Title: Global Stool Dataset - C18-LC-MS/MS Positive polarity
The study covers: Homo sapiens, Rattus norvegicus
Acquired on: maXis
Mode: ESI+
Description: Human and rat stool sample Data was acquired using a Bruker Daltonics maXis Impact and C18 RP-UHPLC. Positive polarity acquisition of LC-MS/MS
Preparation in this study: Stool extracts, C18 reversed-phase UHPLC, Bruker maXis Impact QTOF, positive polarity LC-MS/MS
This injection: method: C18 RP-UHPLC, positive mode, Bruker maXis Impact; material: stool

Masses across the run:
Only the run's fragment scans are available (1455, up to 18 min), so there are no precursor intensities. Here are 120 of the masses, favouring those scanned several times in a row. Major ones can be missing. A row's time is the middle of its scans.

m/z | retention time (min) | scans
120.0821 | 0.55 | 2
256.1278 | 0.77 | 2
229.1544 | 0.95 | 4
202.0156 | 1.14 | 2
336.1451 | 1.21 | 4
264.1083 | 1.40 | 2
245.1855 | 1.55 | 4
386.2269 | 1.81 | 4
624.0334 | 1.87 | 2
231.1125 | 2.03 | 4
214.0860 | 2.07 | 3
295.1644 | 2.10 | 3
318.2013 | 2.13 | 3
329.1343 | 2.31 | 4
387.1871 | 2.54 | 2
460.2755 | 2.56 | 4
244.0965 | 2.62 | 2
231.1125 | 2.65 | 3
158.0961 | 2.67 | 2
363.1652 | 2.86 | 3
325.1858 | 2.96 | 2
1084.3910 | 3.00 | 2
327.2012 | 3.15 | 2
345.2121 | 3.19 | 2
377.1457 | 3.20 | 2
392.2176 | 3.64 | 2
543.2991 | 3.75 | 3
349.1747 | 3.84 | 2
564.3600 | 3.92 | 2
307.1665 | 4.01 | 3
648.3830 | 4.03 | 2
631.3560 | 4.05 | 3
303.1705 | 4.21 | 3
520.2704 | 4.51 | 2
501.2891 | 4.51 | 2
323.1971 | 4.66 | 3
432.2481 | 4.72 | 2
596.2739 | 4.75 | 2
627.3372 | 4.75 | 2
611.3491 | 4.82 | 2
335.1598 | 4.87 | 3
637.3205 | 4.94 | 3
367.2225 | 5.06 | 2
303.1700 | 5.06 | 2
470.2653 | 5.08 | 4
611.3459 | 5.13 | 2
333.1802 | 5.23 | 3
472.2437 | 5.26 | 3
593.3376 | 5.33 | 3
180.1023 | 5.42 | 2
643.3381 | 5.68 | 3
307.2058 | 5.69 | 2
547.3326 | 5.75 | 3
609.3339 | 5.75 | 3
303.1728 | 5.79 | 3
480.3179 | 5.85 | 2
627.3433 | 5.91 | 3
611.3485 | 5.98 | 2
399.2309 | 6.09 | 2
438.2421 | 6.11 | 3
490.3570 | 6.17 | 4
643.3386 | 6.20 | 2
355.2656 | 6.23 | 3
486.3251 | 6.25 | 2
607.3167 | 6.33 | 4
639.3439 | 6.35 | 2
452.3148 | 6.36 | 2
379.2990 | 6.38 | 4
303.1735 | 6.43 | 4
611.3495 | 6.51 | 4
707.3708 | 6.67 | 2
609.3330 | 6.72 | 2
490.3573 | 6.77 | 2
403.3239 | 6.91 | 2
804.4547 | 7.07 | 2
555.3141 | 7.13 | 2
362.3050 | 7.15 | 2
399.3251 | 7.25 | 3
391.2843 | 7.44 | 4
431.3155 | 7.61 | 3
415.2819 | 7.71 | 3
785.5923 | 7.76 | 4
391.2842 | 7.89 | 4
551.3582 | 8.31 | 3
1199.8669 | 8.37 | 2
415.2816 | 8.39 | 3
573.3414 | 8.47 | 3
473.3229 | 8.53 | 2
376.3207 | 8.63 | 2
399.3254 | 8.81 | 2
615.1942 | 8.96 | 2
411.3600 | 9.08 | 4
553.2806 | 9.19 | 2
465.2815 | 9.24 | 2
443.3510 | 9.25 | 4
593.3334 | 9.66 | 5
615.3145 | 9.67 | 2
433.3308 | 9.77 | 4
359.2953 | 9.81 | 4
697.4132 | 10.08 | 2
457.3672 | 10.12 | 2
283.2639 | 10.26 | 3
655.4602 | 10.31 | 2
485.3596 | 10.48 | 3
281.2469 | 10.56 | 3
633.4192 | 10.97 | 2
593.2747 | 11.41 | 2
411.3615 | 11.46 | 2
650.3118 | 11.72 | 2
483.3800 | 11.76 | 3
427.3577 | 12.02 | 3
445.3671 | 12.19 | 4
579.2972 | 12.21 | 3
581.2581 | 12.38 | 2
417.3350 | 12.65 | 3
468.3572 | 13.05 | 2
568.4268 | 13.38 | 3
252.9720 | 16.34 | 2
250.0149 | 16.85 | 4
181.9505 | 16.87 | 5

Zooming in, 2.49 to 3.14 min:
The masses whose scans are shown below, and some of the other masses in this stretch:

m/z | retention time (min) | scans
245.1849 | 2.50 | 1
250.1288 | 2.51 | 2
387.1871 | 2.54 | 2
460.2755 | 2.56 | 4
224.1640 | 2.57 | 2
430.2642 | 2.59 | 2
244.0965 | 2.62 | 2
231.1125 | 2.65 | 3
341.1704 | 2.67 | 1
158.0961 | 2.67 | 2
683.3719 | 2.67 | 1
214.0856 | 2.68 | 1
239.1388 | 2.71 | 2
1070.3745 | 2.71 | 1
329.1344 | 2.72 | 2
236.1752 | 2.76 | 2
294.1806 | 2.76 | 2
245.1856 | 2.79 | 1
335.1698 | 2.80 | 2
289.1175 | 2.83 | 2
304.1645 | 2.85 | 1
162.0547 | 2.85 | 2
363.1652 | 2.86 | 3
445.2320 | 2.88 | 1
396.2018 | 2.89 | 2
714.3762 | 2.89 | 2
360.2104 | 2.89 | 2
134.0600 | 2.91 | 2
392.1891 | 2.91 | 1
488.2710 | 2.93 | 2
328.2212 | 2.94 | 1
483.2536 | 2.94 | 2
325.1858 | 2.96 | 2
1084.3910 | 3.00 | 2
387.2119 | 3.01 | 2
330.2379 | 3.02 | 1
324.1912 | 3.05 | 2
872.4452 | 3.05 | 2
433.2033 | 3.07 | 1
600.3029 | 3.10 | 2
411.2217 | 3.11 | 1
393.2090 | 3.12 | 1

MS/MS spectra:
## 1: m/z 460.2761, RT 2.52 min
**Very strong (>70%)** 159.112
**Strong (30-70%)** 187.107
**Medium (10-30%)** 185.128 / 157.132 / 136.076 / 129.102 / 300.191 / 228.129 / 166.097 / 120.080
Ion C20H38N5O7+, likely [M+H]+ of C20H37N5O7; structure open. This scan alone may not settle the call. Estimated probability 0.79.
Peak assignments:
120.080 C8H10N+
129.102 C6H13N2O+
136.076 C8H10NO+
159.112 C7H15N2O2+
166.097 C8H12N3O+
185.128 C9H17N2O2+
187.107 C8H15N2O3+
300.191 C14H26N3O4+

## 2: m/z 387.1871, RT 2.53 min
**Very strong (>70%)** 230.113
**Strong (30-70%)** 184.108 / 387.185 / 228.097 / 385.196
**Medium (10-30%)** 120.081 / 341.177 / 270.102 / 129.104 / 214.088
Best ion formula, uncertain: C16H27N4O7+. Estimated probability 0.53.
Peak assignments:
120.081 C8H10N+
184.108 C8H14N3O2+
228.097 C9H14N3O4+
230.113 C9H16N3O4+
387.185 precursor

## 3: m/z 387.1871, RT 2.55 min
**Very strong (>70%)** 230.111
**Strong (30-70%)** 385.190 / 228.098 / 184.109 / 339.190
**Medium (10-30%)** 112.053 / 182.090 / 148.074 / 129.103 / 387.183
Mass differences fit C8H13NO5 to 184.109.

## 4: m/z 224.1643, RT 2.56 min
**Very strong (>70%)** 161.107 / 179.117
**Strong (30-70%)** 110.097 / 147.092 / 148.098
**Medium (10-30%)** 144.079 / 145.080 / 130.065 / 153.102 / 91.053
Best ion formula, uncertain: C13H22NO2+. Some main peaks are unassigned, so the spectrum may be mixed.

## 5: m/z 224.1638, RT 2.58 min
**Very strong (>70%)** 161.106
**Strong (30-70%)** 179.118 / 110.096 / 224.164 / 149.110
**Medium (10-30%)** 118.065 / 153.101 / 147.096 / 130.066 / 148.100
Best ion formula, uncertain: C13H22NO2+. This scan alone may not settle the call. Some main peaks are unassigned, so the spectrum may be mixed.

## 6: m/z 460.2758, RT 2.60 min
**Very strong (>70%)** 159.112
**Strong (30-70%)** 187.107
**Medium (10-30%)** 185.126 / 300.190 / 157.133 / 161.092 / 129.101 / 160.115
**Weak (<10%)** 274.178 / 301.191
Ion C20H38N5O7+, likely [M+H]+ of C20H37N5O7; structure open. Estimated probability 0.83.
Peak assignments:
129.101 C6H13N2O+
157.133 C8H17N2O+
159.112 C7H15N2O2+
161.092 C6H13N2O3+
187.107 C8H15N2O3+
300.190 C14H26N3O4+
Chance of each structure for C20H37N5O7 [M+H]+:
CC(C)CC(NC(=O)C(NC(=O)C(N)CO)C(C)C)C(=O)NC(C)C(=O)NC(C)C(=O)O (in silico), p=8%
CC(C)CC(NC(=O)C(C)NC(=O)C(NC(=O)C(N)CO)C(C)C)C(=O)NC(C)C(=O)O (in silico), p=4%
something else, p=88%

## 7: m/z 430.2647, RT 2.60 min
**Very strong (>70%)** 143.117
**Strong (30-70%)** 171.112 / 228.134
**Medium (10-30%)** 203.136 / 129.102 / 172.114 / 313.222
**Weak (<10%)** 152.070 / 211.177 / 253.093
Fragments with one fitting formula: 171.112 C8H15N2O2+, 152.070 C8H10NO2+, 129.102 C6H13N2O+.

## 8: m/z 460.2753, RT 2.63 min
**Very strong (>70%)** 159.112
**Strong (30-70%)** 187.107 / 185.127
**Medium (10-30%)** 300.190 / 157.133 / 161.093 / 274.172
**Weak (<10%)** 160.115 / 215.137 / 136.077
Ion C20H38N5O7+, likely [M+H]+ of C20H37N5O7; structure open. Estimated probability 0.83.
Peak assignments:
157.133 C8H17N2O+
159.112 C7H15N2O2+
187.107 C8H15N2O3+
Chance of each structure for C20H37N5O7 [M+H]+:
CC(C)CC(NC(=O)C(NC(=O)C(N)CO)C(C)C)C(=O)NC(C)C(=O)NC(C)C(=O)O (in silico), p=8%
CC(C)CC(NC(=O)C(C)NC(=O)C(NC(=O)C(N)CO)C(C)C)C(=O)NC(C)C(=O)O (in silico), p=4%
something else, p=88%

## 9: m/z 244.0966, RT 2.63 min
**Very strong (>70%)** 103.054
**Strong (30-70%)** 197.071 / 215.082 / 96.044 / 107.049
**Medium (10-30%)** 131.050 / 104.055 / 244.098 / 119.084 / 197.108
Ion C14H14NO3+, likely [M+H]+ of C14H13NO3; structure open. Some main peaks are unassigned, so the spectrum may be mixed.

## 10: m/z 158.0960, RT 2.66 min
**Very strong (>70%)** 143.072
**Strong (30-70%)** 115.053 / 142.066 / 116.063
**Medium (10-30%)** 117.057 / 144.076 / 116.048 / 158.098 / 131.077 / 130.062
Ion C11H12N+, likely [M+H]+ of C11H11N; structure open. This scan alone may not settle the call. Estimated probability 0.80.
Peak assignments:
115.053 C9H7+ (loss of C2H5N)
117.057 C8H7N+•
143.072 C10H9N+•

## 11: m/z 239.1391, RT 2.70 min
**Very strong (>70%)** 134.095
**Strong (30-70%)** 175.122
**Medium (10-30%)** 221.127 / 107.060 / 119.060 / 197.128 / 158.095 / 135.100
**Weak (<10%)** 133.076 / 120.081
Best ion formula, uncertain: C12H19N2O3+. Estimated probability 0.80.
Peak assignments:
107.060 C6H7N2+
119.060 C7H7N2+
120.081 C8H10N+
133.076 C8H9N2+
134.095 C9H12N+
175.122 C11H15N2+ (loss of CH2O2 + H2O)
197.128 C10H17N2O2+ (loss of C2H2O)

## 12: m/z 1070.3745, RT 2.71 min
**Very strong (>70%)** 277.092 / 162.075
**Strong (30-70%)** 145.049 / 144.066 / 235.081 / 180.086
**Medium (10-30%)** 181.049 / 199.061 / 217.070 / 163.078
Fragments with one fitting formula: 144.066 C6H10NO3+.

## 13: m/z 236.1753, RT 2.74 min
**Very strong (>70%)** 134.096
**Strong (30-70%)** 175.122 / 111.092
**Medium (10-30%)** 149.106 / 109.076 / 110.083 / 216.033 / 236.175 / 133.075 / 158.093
Fragments with one fitting formula: 134.096 C9H12N+, 109.076 C6H9N2+.

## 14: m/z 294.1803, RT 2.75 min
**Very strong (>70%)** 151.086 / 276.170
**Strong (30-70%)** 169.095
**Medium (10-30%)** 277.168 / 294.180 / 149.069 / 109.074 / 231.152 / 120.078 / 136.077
Ion C15H24N3O3+, likely [M+H]+ of C15H23N3O3; structure open. This scan alone may not settle the call. Estimated probability 0.76.
Peak assignments:
151.086 C8H11N2O+
276.170 C15H22N3O2+ (loss of H2O)
294.180 precursor

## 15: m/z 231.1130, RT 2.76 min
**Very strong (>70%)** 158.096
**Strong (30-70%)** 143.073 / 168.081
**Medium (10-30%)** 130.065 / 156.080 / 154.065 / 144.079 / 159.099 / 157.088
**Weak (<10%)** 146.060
Level 2: Tetrahydroharman-3-carboxylic acid | C13H14N2O2 | [M+H]+ | c1cccc2[nH]c3c(c12)CC(C(=O)O)NC3C. Belongs to Alkaloids and derivatives > Harmala alkaloids.
Peak assignments:
130.065 C9H8N+ indolylmethyl (quinolinium)
143.073 C10H9N+•
146.060 C9H8NO+ (loss of C4H7NO)
154.065 C11H8N+ (loss of C2H7NO2)
156.080 C11H10N+ (loss of C2H5NO2)
157.088 C11H11N+•
158.096 C11H12N+ (loss of C2H3NO2)
168.081 C12H10N+ (loss of CH5NO2)

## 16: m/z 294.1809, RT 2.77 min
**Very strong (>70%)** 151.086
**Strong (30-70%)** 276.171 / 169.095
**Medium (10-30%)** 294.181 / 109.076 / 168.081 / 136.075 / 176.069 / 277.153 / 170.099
Ion C15H24N3O3+, likely [M+H]+ of C15H23N3O3; structure open. Estimated probability 0.82.
Peak assignments:
109.076 C6H9N2+
136.075 C8H10NO+
151.086 C8H11N2O+
276.171 C15H22N3O2+ (loss of H2O)
277.153 C15H21N2O3+ (loss of NH3)
294.181 precursor

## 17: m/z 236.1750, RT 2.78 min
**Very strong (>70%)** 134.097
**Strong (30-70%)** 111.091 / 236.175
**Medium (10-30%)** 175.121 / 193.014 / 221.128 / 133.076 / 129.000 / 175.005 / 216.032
Fragments with one fitting formula: 134.097 C9H12N+, 133.076 C8H9N2+, 111.091 C6H11N2+.

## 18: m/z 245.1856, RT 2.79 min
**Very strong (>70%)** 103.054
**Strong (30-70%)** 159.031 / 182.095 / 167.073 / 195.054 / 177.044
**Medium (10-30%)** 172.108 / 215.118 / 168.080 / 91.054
Best ion formula, uncertain: C12H25N2O3+. This scan alone may not settle the call. Some main peaks are unassigned, so the spectrum may be mixed.

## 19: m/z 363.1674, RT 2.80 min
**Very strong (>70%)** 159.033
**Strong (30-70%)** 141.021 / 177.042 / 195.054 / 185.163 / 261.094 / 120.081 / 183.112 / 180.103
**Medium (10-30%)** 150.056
Unknown.

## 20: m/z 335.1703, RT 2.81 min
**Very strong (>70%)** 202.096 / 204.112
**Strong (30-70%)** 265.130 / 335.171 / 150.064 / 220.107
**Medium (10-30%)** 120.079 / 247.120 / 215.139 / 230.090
Unknown.

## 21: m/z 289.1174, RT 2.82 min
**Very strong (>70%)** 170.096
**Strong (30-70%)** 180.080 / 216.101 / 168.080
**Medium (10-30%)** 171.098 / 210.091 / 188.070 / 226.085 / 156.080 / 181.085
Ion C15H17N2O4+, likely [M+H]+ of C15H16N2O4; structure open. Estimated probability 0.97.
Peak assignments:
156.080 C11H10N+
168.080 C12H10N+
170.096 C12H12N+
180.080 C13H10N+
188.070 C11H10NO2+
210.091 C14H12NO+ (loss of CH5NO3)
216.101 C13H14NO2+ (loss of C2H3NO2)
Chance of each structure for C15H16N2O4 [M+H]+:
O=C(O)CCC1NC(C(=O)O)Cc2c1[nH]c1ccccc21, p=49%
O=C(O)CCC1(C(=O)O)NCCc2c1[nH]c1ccccc21, p=9%
something else, p=42%

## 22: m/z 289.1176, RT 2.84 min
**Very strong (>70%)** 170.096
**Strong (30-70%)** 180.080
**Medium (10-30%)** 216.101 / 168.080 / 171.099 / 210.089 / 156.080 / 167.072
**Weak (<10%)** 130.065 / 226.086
Ion C15H17N2O4+, likely [M+H]+ of C15H16N2O4; structure open. Estimated probability 0.98.
Peak assignments:
130.065 C9H8N+
156.080 C11H10N+
167.072 C12H9N+•
168.080 C12H10N+
170.096 C12H12N+
180.080 C13H10N+
210.089 C11H14O4+•
216.101 C13H14NO2+ (loss of C2H3NO2)
226.086 C14H12NO2+ (loss of CH5NO2)
Chance of each structure for C15H16N2O4 [M+H]+:
O=C(O)CCC1NC(C(=O)O)Cc2c1[nH]c1ccccc21, p=49%
O=C(O)CCC1(C(=O)O)NCCc2c1[nH]c1ccccc21, p=9%
something else, p=42%

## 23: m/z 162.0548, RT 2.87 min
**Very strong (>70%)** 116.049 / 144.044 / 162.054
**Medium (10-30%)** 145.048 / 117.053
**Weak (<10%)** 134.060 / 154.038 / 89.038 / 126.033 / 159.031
Ion C9H8NO2+, likely [M+H]+ of C9H7NO2; structure open. Estimated probability 0.96.
Peak assignments:
116.049 C8H6N+ (loss of CH2O2)
134.060 C8H8NO+ (loss of CO)
144.044 C9H6NO+ (loss of H2O)
162.054 precursor
Chance of each structure for C9H7NO2 [M+H]+:
2,4-Quinolinediol, Oc1cc(O)c2ccccc2n1, p=21%
2,8-Quinolinediol, O=c1ccc2cccc(O)c2[nH]1, p=6%
quinoline-2,6-diol, Oc1ccc2nc(O)ccc2c1, p=4%
7-hydroxy-1H-quinolin-2-one, O=c1ccc2ccc(O)cc2[nH]1, p=4%
something else, p=65%

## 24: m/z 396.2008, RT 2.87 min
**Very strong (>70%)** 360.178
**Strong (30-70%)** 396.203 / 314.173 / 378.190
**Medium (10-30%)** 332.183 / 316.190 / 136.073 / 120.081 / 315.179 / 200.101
Best ion formula, uncertain: C20H30NO7+.

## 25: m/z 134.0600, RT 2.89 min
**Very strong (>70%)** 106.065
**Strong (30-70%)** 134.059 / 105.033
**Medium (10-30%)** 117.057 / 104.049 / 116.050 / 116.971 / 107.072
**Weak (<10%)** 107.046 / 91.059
Ion C8H8NO+, likely [M+H]+ of C8H7NO; structure open. Estimated probability 0.93. Class: Indoles and derivatives. This scan alone may not settle the call.
Peak assignments:
104.049 C7H6N+ (loss of CH2O)
105.033 C7H5O+ (loss of CH3N)
106.065 C7H8N+ (loss of CO)
117.057 C8H7N+•
134.059 precursor
Chance of each structure for C8H7NO [M+H]+:
2-Oxindole, O=C1Cc2ccccc2N1, p=16%
3-hydroxyindole, Oc1c[nH]c2ccccc12, p=4%
something else, p=80%

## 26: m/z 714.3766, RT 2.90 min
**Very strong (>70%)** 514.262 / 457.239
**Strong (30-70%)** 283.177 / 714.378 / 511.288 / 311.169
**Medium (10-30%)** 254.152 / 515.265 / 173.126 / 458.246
Ion C30H52N9O11+, likely [M+H]+ of C30H51N9O11; structure open. Estimated probability 0.89. Class: Polypeptides.
Peak assignments:
254.152 C15H18N4+•
283.177 C13H23N4O3+
311.169 C13H27O8+
714.378 precursor

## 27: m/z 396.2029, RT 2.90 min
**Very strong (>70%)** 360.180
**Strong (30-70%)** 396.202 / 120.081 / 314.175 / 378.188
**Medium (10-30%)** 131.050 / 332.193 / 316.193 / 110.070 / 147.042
Best ion formula, uncertain: C20H30NO7+. This scan alone may not settle the call.

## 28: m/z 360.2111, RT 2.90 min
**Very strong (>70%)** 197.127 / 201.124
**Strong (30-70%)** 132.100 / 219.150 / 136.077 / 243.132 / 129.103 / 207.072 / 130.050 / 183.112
Best ion formula, uncertain: C16H30N3O6+. This scan alone may not settle the call.

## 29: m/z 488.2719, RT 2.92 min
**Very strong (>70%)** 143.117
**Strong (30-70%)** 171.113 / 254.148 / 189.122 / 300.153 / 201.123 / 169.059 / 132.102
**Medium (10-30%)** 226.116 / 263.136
Ion C21H38N5O8+, likely [M+H]+ of C21H37N5O8; structure open. This scan alone may not settle the call. Estimated probability 0.85.
Peak assignments:
132.102 C6H14NO2+
143.117 C7H15N2O+
169.059 C5H7N5O2+•
171.113 C8H15N2O2+
189.122 C8H17N2O3+
201.123 C9H17N2O3+

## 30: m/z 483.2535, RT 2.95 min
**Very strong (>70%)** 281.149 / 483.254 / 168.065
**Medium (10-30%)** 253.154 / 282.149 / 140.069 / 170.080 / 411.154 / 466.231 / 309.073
Fragments with one fitting formula: 168.065 C8H10NO3+.

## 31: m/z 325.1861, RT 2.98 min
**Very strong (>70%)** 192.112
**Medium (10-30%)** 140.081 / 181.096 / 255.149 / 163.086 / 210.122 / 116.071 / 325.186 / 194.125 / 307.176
Fragments with one fitting formula: 140.081 C6H10N3O+, 116.071 C5H10NO2+. Tentative formulas, best first: C15H25N4O4+, score 0.48.

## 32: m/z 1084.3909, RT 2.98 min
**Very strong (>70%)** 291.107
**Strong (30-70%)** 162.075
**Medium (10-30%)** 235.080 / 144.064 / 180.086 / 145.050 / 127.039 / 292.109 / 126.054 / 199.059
Fragments with one fitting formula: 127.039 C6H7O3+.

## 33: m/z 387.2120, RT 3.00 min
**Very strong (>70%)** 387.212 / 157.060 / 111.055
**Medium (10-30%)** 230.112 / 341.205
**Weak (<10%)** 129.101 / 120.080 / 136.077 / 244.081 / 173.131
Fragments with one fitting formula: 157.060 C6H9N2O3+, 111.055 C5H7N2O+.

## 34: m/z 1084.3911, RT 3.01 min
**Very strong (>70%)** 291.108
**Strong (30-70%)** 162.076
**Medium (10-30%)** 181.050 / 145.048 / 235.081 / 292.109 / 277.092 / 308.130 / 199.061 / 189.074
Fragments with one fitting formula: 162.076 C6H12NO4+.

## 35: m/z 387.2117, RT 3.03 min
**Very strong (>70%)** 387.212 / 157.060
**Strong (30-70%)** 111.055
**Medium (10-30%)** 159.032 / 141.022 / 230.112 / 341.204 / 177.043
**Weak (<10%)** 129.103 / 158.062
Fragments with one fitting formula: 157.060 C6H9N2O3+, 111.055 C5H7N2O+.

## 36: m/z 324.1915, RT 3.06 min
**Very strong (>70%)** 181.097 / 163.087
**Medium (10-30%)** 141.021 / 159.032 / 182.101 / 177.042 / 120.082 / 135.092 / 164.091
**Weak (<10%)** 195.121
Fragments with one fitting formula: 135.092 C8H11N2+.

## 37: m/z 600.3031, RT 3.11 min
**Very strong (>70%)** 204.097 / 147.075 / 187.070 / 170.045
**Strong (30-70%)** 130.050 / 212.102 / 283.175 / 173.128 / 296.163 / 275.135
Fragments with one fitting formula: 173.128 C8H17N2O2+, 170.045 C7H8NO4+, 130.050 C5H8NO3+.

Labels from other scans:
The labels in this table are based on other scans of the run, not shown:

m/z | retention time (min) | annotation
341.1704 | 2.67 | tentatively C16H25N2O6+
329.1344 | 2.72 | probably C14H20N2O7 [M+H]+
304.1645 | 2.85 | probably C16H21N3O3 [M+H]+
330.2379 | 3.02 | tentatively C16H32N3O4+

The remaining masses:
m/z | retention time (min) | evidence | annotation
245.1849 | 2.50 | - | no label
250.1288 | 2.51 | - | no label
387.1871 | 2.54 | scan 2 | tentatively C16H27N4O7+
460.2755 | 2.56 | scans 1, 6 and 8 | probably C20H37N5O7 [M+H]+
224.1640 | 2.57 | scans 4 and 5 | tentatively C13H22NO2+ (the spectrum may be mixed)
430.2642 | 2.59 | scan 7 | no label
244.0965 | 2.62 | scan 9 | probably C14H13NO3 [M+H]+ (the spectrum may be mixed)
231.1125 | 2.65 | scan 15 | putatively Tetrahydroharman-3-carboxylic acid, C13H14N2O2 [M+H]+
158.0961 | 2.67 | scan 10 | probably C11H11N [M+H]+
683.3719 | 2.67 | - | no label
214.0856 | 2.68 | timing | probably [M+H-NH3]+ of the molecule that gives 231.1125 (putatively Tetrahydroharman-3-carboxylic acid)
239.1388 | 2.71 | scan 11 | tentatively C12H19N2O3+
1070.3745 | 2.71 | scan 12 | no label
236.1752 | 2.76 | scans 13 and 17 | no label
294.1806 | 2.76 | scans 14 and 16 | probably C15H23N3O3 [M+H]+
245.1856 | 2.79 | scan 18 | tentatively C12H25N2O3+ (the spectrum may be mixed)
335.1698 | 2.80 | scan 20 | no label
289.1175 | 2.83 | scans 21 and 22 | probably C15H16N2O4 [M+H]+
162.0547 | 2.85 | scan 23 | probably C9H7NO2 [M+H]+
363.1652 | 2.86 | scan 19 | no label
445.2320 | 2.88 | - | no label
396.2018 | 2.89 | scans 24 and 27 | tentatively C20H30NO7+
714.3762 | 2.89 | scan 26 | probably C30H51N9O11 [M+H]+
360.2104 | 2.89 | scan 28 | tentatively C16H30N3O6+
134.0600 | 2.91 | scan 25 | probably C8H7NO [M+H]+
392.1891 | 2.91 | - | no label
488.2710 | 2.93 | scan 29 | probably C21H37N5O8 [M+H]+
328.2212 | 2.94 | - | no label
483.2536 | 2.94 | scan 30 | no label
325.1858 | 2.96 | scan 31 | no label
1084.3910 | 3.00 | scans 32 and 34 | no label
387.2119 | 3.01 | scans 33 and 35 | no label
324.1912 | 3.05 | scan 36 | no label
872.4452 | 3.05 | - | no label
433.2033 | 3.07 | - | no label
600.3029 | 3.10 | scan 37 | no label
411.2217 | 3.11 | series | probably an ethoxylated polymer, one of a series 44.026 Da apart in neutral mass
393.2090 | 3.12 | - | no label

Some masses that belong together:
- At 2.65 min, 2 masses probably come from one molecule, putatively Tetrahydroharman-3-carboxylic acid (C13H14N2O2): 231.1125 [M+H]+ and 214.0856 [M+H-NH3]+.